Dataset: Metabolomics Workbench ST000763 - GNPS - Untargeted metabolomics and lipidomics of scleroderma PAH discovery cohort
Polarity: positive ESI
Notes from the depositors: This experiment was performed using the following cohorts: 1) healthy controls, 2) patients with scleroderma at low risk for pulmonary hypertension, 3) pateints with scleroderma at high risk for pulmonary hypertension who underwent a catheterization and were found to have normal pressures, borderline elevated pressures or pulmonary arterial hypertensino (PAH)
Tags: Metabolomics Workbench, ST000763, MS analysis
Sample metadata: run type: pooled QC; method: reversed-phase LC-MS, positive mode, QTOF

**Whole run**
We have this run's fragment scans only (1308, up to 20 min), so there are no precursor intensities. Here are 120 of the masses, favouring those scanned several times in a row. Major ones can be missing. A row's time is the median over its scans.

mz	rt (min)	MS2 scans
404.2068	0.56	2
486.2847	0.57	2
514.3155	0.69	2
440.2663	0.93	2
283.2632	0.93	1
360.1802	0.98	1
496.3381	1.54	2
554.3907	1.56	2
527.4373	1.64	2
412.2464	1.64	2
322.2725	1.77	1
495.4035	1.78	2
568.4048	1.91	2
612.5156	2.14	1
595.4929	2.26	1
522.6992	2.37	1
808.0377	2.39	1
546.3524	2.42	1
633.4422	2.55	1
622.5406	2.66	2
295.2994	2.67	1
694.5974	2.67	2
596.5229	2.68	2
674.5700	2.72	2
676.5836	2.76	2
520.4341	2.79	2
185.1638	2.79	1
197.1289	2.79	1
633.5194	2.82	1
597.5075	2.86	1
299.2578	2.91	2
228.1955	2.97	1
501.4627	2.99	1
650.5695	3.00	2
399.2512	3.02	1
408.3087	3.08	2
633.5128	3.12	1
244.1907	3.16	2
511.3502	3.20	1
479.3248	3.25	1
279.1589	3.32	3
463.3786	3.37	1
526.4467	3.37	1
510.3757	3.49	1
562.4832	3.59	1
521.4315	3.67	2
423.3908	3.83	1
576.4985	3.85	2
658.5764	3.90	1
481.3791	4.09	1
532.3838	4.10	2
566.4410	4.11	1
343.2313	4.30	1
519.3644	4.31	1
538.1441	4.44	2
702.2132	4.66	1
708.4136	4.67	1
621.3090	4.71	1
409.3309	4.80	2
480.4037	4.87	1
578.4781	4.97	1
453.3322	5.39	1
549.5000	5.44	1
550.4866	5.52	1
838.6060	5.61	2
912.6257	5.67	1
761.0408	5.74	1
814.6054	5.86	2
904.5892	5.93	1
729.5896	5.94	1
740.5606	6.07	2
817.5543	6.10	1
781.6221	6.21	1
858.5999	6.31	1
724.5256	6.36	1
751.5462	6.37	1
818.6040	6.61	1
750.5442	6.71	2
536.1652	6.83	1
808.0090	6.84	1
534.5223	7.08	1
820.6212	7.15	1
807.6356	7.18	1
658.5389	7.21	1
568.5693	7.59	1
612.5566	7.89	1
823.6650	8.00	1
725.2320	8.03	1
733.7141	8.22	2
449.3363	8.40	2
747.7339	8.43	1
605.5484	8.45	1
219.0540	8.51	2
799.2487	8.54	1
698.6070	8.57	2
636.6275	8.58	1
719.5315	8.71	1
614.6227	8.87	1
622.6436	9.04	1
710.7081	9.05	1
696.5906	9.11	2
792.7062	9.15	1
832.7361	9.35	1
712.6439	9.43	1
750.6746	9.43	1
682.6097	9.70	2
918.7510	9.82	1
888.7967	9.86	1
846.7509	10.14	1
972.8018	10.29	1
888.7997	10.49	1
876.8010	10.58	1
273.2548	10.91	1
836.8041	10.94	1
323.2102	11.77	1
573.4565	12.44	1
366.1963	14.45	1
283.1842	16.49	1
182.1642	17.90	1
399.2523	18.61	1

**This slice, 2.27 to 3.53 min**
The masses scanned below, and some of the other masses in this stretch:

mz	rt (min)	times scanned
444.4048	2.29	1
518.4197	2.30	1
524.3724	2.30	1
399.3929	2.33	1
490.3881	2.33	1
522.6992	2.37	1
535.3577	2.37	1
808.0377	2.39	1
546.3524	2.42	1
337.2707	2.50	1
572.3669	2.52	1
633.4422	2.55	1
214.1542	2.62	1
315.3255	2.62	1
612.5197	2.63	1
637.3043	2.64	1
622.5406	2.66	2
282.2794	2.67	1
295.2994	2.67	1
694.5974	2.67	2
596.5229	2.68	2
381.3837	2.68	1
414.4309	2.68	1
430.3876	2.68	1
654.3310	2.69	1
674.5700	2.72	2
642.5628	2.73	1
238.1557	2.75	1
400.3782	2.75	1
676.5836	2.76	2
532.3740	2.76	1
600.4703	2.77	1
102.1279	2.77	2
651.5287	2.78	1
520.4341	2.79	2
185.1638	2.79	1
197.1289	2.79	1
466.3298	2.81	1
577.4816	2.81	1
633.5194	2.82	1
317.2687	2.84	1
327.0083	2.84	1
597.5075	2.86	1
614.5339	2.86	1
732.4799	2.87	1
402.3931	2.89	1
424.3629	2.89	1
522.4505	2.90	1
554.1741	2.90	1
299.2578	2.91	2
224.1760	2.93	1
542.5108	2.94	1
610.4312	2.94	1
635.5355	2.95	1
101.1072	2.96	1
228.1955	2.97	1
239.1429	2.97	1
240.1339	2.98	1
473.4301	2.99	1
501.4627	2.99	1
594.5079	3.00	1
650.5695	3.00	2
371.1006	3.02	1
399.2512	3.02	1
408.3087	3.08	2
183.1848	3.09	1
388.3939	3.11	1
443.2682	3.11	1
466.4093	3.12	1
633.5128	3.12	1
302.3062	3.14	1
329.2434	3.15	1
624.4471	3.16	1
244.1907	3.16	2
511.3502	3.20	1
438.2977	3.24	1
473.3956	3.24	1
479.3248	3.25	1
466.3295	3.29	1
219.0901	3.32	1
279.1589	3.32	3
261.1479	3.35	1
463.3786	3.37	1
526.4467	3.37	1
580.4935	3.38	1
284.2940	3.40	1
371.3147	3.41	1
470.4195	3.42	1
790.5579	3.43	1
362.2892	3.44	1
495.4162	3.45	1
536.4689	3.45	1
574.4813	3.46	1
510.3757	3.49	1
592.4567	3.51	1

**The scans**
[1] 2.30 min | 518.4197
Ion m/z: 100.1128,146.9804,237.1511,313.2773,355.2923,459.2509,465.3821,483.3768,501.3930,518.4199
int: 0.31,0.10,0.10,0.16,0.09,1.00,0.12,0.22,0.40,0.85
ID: Ion formula probably C32H56NO4+.

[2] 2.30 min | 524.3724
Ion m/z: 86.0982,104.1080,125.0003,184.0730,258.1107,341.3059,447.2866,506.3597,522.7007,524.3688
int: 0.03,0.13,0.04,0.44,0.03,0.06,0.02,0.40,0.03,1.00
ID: lysophosphatidylcholine; LPC 18:0; C26H54NO7P; [M+H]+.
Peaks:
- 524.3688 = C26H55NO7P+ precursor
- 506.3597 = C26H53NO6P+ (H2O lost)
- 447.2866 = C23H44O6P+
- 341.3059 = C21H41O3+
- 258.1107 = C8H21NO6P+
- 184.0730 = C5H15NO4P+
- 125.0003 = C2H6O4P+
- 104.1080 = C5H14NO+

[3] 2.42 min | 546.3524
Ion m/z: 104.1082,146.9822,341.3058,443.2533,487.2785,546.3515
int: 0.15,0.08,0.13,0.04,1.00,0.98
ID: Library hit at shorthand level: LPC 18:0 | C26H54NO7P | [M+Na]+.
Peaks:
- 546.3515 = C26H54NNaO7P+ precursor
- 487.2785 = C23H45NaO7P+ (C3H9N lost)
- 443.2533 = C21H41NaO6P+
- 341.3058 = C21H41O3+
- 146.9822 = C2H5NaO4P+

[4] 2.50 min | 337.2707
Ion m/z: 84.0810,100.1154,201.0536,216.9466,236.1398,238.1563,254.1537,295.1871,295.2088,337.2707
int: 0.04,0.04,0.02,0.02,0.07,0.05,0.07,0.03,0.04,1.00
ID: Low-mass fragments fit 84.0810 C5H10N+. Possible markers: 84.0810 (lysine or pipecolate immonium). Formula: undetermined. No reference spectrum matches.

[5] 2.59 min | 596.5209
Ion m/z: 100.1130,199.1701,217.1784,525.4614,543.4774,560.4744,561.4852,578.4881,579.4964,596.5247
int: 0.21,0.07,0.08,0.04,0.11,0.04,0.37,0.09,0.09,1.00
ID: Losses from the precursor: NH3 to 579.4964, H2O + NH3 to 561.4852. Low-mass fragments fit 100.1130 C6H14N+. Formula candidates: C36H70NO5+ 0.49. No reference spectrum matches.

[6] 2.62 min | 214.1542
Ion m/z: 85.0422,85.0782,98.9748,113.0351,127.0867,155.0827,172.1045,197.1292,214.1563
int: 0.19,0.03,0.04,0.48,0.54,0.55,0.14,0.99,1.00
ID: Ion formula probably C10H20N3O2+.
Peaks:
- 214.1563 = C10H20N3O2+ precursor
- 197.1292 = C10H17N2O2+ (NH3 lost)
- 127.0867 = C6H11N2O+ (C4H9NO lost)
- 113.0351 = C4H5N2O2+

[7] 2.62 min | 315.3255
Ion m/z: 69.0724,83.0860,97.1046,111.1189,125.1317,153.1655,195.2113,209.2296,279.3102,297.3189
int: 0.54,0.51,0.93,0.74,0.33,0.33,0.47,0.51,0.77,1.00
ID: Low-mass fragments fit 83.0860 C6H11+. Formula: undetermined. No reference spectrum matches.

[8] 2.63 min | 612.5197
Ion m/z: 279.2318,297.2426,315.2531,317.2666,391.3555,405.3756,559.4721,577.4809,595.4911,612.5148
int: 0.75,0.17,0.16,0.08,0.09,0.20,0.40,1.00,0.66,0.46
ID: Ion C36H70NO6+, likely [M+NH4]+ of C36H66O6; structure open.
Peaks:
- 612.5148 = C36H70NO6+ precursor
- 595.4911 = C36H67O6+ (NH3 lost)
- 577.4809 = C36H65O5+ (H2O + NH3 lost)
- 559.4721 = C36H63O4+ (2 H2O + NH3 lost)
- 391.3555 = C26H47O2+
- 315.2531 = C18H35O4+
- 297.2426 = C18H33O3+
- 279.2318 = C18H31O2+

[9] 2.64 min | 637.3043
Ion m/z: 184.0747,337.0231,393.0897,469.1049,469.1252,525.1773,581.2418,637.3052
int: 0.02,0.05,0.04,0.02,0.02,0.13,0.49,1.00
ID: Ion formula probably C33H51O8P2+. Another ion of the same compound would help confirm this.
Peaks:
- 637.3052 = C33H51O8P2+ precursor
- 581.2418 = C29H43O8P2+ (C4H8 lost)
- 337.0231 = C11H15O8P2+

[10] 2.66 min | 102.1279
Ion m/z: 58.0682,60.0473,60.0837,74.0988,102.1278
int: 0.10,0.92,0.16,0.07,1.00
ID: Ion formula probably C6H16N+. May be an in-source fragment.

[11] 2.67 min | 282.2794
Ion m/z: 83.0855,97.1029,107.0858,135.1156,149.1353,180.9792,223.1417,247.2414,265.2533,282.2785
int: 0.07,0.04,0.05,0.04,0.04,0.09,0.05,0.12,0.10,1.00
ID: Ion C18H36NO+, likely [M+H]+ of C18H35NO; structure open.

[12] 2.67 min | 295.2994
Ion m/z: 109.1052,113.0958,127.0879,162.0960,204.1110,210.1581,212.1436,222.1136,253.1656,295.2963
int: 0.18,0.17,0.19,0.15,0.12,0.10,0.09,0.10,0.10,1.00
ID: Formula: undetermined. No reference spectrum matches.

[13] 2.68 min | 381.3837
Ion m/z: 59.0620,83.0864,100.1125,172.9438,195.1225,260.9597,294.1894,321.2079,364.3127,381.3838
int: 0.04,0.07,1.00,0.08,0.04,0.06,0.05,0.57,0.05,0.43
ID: A weak lead: FA 18:1 amide of 1,6-hexanediamine, C24H48N2O, [M+H]+.
Peaks:
- 381.3838 = C24H49N2O+ precursor
- 100.1125 = C6H14N+
- 83.0864 = C6H11+

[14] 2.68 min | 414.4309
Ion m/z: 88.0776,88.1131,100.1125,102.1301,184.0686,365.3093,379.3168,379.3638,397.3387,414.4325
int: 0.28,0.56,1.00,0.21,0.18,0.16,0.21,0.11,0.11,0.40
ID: Low-mass fragments fit 100.1125 C6H14N+, 88.1131 C5H14N+. Formula candidates: C26H56NO2+ 0.09. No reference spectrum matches.

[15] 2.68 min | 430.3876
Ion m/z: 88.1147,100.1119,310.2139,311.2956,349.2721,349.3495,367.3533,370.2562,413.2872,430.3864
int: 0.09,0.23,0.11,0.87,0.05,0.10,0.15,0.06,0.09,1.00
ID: Low-mass fragments fit 100.1119 C6H14N+. Formula candidates: C25H52NO4+ 0.38. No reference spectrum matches.

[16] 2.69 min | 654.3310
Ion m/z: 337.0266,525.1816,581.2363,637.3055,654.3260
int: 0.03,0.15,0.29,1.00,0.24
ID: Tentatively CC(C)(C)c1ccc(OP2(=O)OCC3(CO2)COP(=O)(Oc2ccc(C(C)(C)C)cc2C(C)(C)C)OC3)c(C(C)(C)C)c1 (C33H50O8P2, [M+NH4]+).
Structure candidates for C33H50O8P2 [M+NH4]+, most likely first:
- CC(C)(C)c1ccc(OP2(=O)OCC3(CO2)COP(=O)(Oc2ccc(C(C)(C)C)cc2C(C)(C)C)OC3)c(C(C)(C)C)c1, p=0.63
- not listed, p=0.37
Peaks:
- 654.3260 = C33H54NO8P2+ precursor
- 637.3055 = C33H51O8P2+ (NH3 lost)
- 525.1816 = C25H35O8P2+

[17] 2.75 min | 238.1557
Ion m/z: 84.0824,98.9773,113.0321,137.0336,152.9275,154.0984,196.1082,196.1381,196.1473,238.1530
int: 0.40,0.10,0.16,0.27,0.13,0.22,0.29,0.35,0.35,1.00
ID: Losses from the precursor: C3H6 to 196.1082. Formula: undetermined. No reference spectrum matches.

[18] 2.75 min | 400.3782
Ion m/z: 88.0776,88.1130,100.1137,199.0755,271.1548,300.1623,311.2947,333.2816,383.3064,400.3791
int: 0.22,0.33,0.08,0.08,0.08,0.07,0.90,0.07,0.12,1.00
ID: Low-mass fragments fit 88.1130 C5H14N+. Formula candidates: C24H50NO3+ 0.41. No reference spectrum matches.

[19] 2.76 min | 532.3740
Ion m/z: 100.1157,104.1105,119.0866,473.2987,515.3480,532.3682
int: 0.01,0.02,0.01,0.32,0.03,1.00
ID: Losses from the precursor: NH3 to 515.3480. Formula candidates: C26H56NNaO6P+ 0.31. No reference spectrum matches.

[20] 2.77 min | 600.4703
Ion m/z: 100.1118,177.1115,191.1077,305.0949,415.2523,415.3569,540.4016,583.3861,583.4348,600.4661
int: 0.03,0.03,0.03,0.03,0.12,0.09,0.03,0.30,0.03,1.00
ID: Low-mass fragments fit 100.1118 C6H14N+. Formula: undetermined. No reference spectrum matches.

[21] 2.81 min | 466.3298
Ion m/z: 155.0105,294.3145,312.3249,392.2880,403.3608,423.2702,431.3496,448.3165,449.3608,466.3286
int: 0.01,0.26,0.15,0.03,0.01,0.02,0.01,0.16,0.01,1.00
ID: Ion C23H49NO6P+, likely [M+H]+ of C23H48NO6P; structure open. Likely class: Glycerophospholipids.
Peaks:
- 466.3286 = C23H49NO6P+ precursor
- 448.3165 = C23H47NO5P+ (H2O lost)
- 312.3249 = C20H42NO+
- 294.3145 = C20H40N+

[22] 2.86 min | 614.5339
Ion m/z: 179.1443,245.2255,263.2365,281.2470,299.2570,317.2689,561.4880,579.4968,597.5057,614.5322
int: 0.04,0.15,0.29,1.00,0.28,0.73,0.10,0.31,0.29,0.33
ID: Ion C36H72NO6+, likely [M+NH4]+ of C36H68O6; structure open.
Peaks:
- 614.5322 = C36H72NO6+ precursor
- 579.4968 = C36H67O5+ (H2O + NH3 lost)
- 561.4880 = C36H65O4+ (2 H2O + NH3 lost)
- 317.2689 = C18H37O4+
- 299.2570 = C18H35O3+
- 281.2470 = C18H33O2+
- 263.2365 = C18H31O+
- 245.2255 = C18H29+

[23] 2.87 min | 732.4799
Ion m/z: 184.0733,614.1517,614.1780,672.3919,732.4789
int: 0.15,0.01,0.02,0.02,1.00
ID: Likely the lipid PS 32:2 (C38H70NO10P, [M+H]+).
Peaks:
- 732.4789 = C38H71NO10P+ precursor
- 184.0733 = C5H15NO4P+

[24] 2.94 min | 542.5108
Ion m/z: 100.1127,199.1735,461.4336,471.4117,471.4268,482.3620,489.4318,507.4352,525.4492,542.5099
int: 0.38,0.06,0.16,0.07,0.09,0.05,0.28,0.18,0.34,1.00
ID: Low-mass fragments fit 100.1127 C6H14N+. Formula: undetermined. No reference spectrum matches.

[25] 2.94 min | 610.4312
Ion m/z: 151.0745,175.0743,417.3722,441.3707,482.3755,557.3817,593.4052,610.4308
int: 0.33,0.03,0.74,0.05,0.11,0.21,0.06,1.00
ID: Ion C34H60NO8+, likely [M+NH4]+ of C34H56O8; structure open.
Structure candidates for C34H56O8 [M+NH4]+, most likely first:
- Cc1c(OC2OC(C(=O)O)C(O)C(O)C2O)cc2c(c1C)OC(C)(CCCC(C)CCCC(C)CCCC(C)C)CC2 (in silico), p=0.19
- not listed, p=0.81
Peaks:
- 610.4308 = C34H60NO8+ precursor
- 593.4052 = C34H57O8+ (NH3 lost)
- 557.3817 = C34H53O6+ (2 H2O + NH3 lost)
- 482.3755 = C32H50O3+•
- 441.3707 = C30H49O2+
- 417.3722 = C28H49O2+

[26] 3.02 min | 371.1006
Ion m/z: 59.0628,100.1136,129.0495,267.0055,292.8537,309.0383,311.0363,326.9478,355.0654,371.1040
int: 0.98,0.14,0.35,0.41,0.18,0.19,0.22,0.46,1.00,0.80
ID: Likely siloxane background ion. This scan alone may not settle the call.

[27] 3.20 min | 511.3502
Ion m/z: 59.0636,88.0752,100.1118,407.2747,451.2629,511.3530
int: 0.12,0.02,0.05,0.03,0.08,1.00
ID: Low-mass fragments fit 100.1118 C6H14N+, 88.0752 C4H10NO+. Formula: undetermined. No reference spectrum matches.

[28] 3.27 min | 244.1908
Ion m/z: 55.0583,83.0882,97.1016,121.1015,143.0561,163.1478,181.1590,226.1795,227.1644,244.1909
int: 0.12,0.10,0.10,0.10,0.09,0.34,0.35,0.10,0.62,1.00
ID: Ion formula C13H26NO3+; adduct and structure open. Likely class: Fatty Acyls.
Structure candidates for C13H25NO3 [M+H]+, most likely first:
- 13-amino-13-oxotridecanoic acid, NC(=O)CCCCCCCCCCCC(=O)O (in silico), p=0.11
- not listed, p=0.89
Peaks:
- 244.1909 = C13H26NO3+ precursor
- 227.1644 = C13H23O3+ (NH3 lost)
- 226.1795 = C13H24NO2+ (H2O lost)
- 181.1590 = C12H21O+ (CH5NO2 lost)
- 163.1478 = C12H19+
- 121.1015 = C9H13+
- 97.1016 = C7H13+

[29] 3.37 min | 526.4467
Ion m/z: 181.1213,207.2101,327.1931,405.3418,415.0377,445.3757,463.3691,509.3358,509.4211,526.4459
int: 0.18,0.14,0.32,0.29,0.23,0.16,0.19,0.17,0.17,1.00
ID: Losses from the precursor: NH3 to 509.4211. Formula: undetermined. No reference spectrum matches.

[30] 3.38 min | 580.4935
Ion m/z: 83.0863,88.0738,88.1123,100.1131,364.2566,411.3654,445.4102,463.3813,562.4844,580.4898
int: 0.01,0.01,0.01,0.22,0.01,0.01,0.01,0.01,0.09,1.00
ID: Losses from the precursor: H2O to 562.4844. Low-mass fragments fit 100.1131 C6H14N+, 88.1123 C5H14N+, 83.0863 C6H11+. Formula: undetermined. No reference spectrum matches.

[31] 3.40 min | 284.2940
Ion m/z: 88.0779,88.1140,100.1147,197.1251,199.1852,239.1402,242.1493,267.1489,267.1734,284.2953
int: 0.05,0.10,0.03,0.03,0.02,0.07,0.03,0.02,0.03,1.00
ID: Ion formula probably C18H38NO+.

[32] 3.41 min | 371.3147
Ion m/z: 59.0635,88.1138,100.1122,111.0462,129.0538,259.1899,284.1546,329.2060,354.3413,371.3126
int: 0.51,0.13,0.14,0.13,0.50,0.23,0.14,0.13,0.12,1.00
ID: Low-mass fragments fit 100.1122 C6H14N+. Formula: undetermined. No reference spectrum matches.

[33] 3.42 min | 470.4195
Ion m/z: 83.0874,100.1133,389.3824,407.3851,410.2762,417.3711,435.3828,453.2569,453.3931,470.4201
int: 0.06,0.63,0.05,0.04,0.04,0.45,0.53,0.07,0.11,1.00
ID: Ion formula C28H56NO4+; adduct and structure open. Likely class: Fatty Acyls. This scan alone may not settle the call.
Peaks:
- 470.4201 = C28H56NO4+ precursor
- 453.3931 = C28H53O4+ (NH3 lost)
- 435.3828 = C28H51O3+ (H2O + NH3 lost)
- 417.3711 = C28H49O2+ (2 H2O + NH3 lost)

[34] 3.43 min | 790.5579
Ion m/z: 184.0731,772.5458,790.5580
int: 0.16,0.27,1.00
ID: Ion formula probably C42H81NO10P+.
Peaks:
- 790.5580 = C42H81NO10P+ precursor
- 772.5458 = C42H79NO9P+ (H2O lost)
- 184.0731 = C5H15NO4P+

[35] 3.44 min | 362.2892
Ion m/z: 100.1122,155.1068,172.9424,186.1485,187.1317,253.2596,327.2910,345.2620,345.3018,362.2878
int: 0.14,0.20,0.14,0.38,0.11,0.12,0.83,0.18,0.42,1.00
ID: Low-mass fragments fit 100.1122 C6H14N+. Formula: undetermined. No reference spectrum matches.

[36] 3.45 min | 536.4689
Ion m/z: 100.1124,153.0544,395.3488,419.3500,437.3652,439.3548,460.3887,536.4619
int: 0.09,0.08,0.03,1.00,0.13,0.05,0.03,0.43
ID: Low-mass fragments fit 100.1124 C6H14N+. Formula candidates: C33H62NO4+ 0.41. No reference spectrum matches.

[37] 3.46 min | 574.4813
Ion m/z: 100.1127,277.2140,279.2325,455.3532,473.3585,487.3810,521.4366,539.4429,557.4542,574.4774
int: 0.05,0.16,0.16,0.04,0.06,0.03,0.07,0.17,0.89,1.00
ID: Losses from the precursor: NH3 to 557.4542. Low-mass fragments fit 100.1127 C6H14N+. Formula: undetermined. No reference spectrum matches.

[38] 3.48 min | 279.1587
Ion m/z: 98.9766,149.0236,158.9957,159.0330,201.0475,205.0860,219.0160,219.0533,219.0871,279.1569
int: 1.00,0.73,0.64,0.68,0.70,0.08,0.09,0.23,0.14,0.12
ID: Likely calcium adduct ion: CaC10H27N2O4+.

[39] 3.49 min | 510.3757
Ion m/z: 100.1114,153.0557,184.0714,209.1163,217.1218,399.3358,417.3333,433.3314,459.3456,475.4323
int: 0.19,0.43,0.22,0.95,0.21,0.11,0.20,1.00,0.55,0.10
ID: Ion formula probably C29H52NO6+.
Peaks:
- 433.3314 = C27H45O4+ (C2H7NO2 lost)
- 217.1218 = C14H17O2+
- 209.1163 = C12H17O3+
- 153.0557 = C8H9O3+

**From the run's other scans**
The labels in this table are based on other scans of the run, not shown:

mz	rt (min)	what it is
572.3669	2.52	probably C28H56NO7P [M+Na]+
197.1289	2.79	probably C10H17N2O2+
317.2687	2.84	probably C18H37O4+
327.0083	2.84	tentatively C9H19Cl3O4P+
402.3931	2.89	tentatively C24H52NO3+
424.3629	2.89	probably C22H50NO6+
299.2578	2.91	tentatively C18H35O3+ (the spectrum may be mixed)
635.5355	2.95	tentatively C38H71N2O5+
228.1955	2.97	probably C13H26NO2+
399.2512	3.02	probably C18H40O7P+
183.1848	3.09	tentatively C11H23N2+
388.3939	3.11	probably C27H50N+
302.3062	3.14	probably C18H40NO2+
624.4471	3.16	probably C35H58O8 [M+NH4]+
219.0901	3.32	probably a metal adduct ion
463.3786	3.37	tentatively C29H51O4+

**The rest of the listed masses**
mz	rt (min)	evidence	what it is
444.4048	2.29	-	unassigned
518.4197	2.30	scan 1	tentatively C32H56NO4+
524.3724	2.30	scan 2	LPC 18:0, C26H54NO7P [M+H]+
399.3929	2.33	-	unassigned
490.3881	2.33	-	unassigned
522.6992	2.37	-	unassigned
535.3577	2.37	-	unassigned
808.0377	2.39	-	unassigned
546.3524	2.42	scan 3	putatively LPC 18:0, C26H54NO7P [M+Na]+
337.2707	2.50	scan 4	unassigned
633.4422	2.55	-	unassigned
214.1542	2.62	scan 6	tentatively C10H20N3O2+
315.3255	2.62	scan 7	unassigned
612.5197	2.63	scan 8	probably C36H66O6 [M+NH4]+
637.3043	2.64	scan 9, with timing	probably [M+H]+ of the molecule that gives 654.3310 (C33H50O8P2), usually a lab contaminant
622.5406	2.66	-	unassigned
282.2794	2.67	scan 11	probably C18H35NO [M+H]+
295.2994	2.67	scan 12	unassigned
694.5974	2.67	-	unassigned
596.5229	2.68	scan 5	unassigned
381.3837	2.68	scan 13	tentatively FA 18:1 amide of 1,6-hexanediamine, C24H48N2O [M+H]+, usually a lab contaminant
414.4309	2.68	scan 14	unassigned
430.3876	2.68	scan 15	unassigned
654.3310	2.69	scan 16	tentatively CC(C)(C)c1ccc(OP2(=O)OCC3(CO2)COP(=O)(Oc2ccc(C(C)(C)C)cc2C(C)(C)C)OC3)c(C(C)(C)C)c1, C33H50O8P2 [M+NH4]+, usually a lab contaminant
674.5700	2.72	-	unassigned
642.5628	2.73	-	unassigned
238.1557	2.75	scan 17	unassigned
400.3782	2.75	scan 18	unassigned
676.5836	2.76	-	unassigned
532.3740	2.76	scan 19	unassigned
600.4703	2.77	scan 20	unassigned
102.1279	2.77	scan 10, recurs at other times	tentatively C6H16N+ (perhaps background, or a peak's tail)
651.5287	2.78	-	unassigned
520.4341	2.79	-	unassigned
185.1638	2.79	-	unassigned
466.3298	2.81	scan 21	probably C23H48NO6P [M+H]+
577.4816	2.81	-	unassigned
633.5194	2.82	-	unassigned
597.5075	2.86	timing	probably [M+H]+ of the molecule that gives 614.5339 (C36H68O6)
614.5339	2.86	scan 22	probably C36H68O6 [M+NH4]+
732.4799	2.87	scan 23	likely PS 32:2, C38H70NO10P [M+H]+
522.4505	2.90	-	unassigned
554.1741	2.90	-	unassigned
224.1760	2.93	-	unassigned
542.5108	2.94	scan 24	unassigned
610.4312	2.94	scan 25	probably C34H56O8 [M+NH4]+
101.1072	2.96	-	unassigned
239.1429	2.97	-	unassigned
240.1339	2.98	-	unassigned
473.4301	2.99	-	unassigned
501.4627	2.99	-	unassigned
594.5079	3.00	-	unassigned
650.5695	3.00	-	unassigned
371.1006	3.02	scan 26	probably a siloxane background ion
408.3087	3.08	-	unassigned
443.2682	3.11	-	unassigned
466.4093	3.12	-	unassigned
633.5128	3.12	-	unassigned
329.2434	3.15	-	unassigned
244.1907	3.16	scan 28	C13H26NO3+
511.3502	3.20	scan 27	unassigned
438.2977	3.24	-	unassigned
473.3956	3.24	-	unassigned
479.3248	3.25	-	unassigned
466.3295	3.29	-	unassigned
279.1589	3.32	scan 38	probably a calcium adduct ion
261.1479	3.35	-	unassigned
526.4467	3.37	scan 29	unassigned
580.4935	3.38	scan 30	unassigned
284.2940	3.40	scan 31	tentatively C18H38NO+
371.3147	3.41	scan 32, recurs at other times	unassigned (perhaps background, or a peak's tail)
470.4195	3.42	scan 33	probably C28H56NO4+
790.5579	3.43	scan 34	tentatively C42H81NO10P+
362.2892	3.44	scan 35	unassigned
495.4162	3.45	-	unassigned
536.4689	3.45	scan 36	unassigned
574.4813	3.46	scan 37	unassigned
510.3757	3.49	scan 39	tentatively C29H52NO6+
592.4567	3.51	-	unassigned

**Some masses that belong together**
- At 2.69 min, 2 masses probably come from one molecule, tentatively CC(C)(C)c1ccc(OP2(=O)OCC3(CO2)COP(=O)(Oc2ccc(C(C)(C)C)cc2C(C)(C)C)OC3)c(C(C)(C)C)c1 (C33H50O8P2), usually a lab contaminant: 654.3310 [M+NH4]+ and 637.3043 [M+H]+.
- At 2.86 min, 2 masses probably come from one molecule, C36H68O6: 614.5339 [M+NH4]+ and 597.5075 [M+H]+.